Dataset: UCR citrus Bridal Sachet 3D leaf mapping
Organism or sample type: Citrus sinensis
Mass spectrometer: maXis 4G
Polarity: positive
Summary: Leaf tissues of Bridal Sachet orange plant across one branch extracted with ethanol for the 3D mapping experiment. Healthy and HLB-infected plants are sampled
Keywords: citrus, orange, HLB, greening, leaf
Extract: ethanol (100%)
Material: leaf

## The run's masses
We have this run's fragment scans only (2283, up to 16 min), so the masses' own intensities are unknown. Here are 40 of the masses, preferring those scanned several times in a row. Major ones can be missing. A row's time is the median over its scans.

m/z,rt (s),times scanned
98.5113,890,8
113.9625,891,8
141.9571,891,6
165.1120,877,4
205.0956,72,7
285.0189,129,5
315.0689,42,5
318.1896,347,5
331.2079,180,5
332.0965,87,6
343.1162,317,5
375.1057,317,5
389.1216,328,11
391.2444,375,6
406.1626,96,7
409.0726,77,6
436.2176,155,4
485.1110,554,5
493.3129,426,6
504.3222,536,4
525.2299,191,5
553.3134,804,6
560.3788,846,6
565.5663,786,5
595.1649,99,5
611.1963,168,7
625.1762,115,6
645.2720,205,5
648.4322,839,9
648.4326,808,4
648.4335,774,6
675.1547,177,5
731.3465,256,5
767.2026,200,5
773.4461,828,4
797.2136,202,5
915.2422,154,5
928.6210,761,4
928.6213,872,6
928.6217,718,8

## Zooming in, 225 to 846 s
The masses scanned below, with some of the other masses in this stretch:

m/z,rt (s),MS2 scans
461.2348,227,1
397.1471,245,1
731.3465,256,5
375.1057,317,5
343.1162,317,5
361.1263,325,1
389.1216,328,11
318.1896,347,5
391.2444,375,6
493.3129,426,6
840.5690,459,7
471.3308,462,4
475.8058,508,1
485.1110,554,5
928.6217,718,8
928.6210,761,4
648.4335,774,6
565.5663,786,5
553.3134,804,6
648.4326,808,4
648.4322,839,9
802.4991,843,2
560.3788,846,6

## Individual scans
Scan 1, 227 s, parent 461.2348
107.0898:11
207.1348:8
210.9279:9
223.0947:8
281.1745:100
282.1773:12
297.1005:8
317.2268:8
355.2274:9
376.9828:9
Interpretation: Ranked ion formulas (unconfirmed): C25H34KN4O2+ 0.53. The first would be C25H34N4O2 as [M+K]+. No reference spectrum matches.

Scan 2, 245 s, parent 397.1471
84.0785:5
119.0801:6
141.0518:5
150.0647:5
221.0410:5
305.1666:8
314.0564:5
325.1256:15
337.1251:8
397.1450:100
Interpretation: Neutral losses: C2H4O2 to 337.1251. By mass alone: 119.0801 C4H11N2O2+. No formula scored well. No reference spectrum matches.

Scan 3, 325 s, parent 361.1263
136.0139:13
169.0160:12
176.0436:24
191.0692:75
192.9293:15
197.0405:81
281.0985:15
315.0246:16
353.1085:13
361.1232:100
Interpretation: Best ion formula, uncertain: C19H21O7+. This scan alone may not settle the call.

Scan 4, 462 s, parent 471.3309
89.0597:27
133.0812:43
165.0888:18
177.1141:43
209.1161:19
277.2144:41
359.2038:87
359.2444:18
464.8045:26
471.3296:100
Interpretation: Best ion formula, uncertain: C26H47O7+. Estimated probability 0.59.
Ranked candidates for C26H46O7 [M+H]+: CCCCCCCCc1ccc(OCCOCCOCCOCCOCCOCCO)cc1: 0.20; CCCCCCCCOCCOCCOCCOCCOCCOCCOc1ccccc1: 0.13; CC(C)CCCCCc1ccccc1OCCOCCOCCOCCOCCOCCO: 0.04; CC(C)(C)CC(C)(C)c1ccc(OCCOCCOCCOCCOCCOCCO)cc1: 0.03; OCCOCCOCCOCCOCCOCCOCCCCCCCCc1ccccc1: 0.03; none of these: 0.57
Peak assignments: 165.0888: C10H13O2+; 209.1161: C12H17O3+; 277.2144: C18H29O2+; 359.2038: C18H31O7+; 359.2444: C19H35O6+; 471.3296: C26H47O7+ precursor

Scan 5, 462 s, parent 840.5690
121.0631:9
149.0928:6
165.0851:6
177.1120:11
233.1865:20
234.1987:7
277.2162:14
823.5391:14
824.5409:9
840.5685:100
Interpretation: The ion is C42H82NO15+. Estimated probability 0.94.
Peak assignments: 121.0631: C8H9O+; 177.1120: C8H17O4+; 277.2162: C18H29O2+; 823.5391: C42H79O15+; 824.5409: C41H78NO15+; 840.5685: C42H82NO15+ precursor

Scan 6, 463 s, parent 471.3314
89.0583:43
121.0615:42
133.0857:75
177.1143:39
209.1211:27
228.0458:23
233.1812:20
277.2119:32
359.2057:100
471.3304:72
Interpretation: Best ion formula, uncertain: C26H47O7+. This scan alone may not settle the call. Much of the strong signal is not assigned to this ion.

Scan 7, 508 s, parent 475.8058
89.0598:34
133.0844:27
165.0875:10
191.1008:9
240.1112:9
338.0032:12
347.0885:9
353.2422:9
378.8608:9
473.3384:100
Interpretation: By mass alone: 89.0598 C4H9O2+. Possible markers: 89.0598 (polyethylene glycol unit). No formula scored well. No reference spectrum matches.

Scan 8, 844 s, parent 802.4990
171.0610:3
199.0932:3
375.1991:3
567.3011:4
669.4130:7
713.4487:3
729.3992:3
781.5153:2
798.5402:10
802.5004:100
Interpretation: No formula scored well. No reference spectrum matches.

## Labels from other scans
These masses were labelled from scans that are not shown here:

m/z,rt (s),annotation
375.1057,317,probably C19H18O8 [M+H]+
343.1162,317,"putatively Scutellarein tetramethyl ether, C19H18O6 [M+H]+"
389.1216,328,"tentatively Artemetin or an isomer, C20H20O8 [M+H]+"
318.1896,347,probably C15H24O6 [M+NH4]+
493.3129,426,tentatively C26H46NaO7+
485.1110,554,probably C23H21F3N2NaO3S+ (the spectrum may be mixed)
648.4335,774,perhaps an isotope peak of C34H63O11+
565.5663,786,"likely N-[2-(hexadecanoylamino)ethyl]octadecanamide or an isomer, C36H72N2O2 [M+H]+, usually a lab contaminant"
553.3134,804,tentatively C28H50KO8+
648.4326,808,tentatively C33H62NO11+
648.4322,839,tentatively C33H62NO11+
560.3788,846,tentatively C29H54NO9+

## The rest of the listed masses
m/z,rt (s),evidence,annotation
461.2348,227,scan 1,no label
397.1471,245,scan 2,no label
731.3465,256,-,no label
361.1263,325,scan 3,tentatively C19H21O7+
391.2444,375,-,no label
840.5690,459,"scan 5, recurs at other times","C42H82NO15+ (perhaps background, or a peak's tail)"
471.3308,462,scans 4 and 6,tentatively C26H47O7+
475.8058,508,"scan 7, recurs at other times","no label (perhaps background, or a peak's tail)"
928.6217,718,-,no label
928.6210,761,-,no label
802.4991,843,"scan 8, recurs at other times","no label (perhaps background, or a peak's tail)"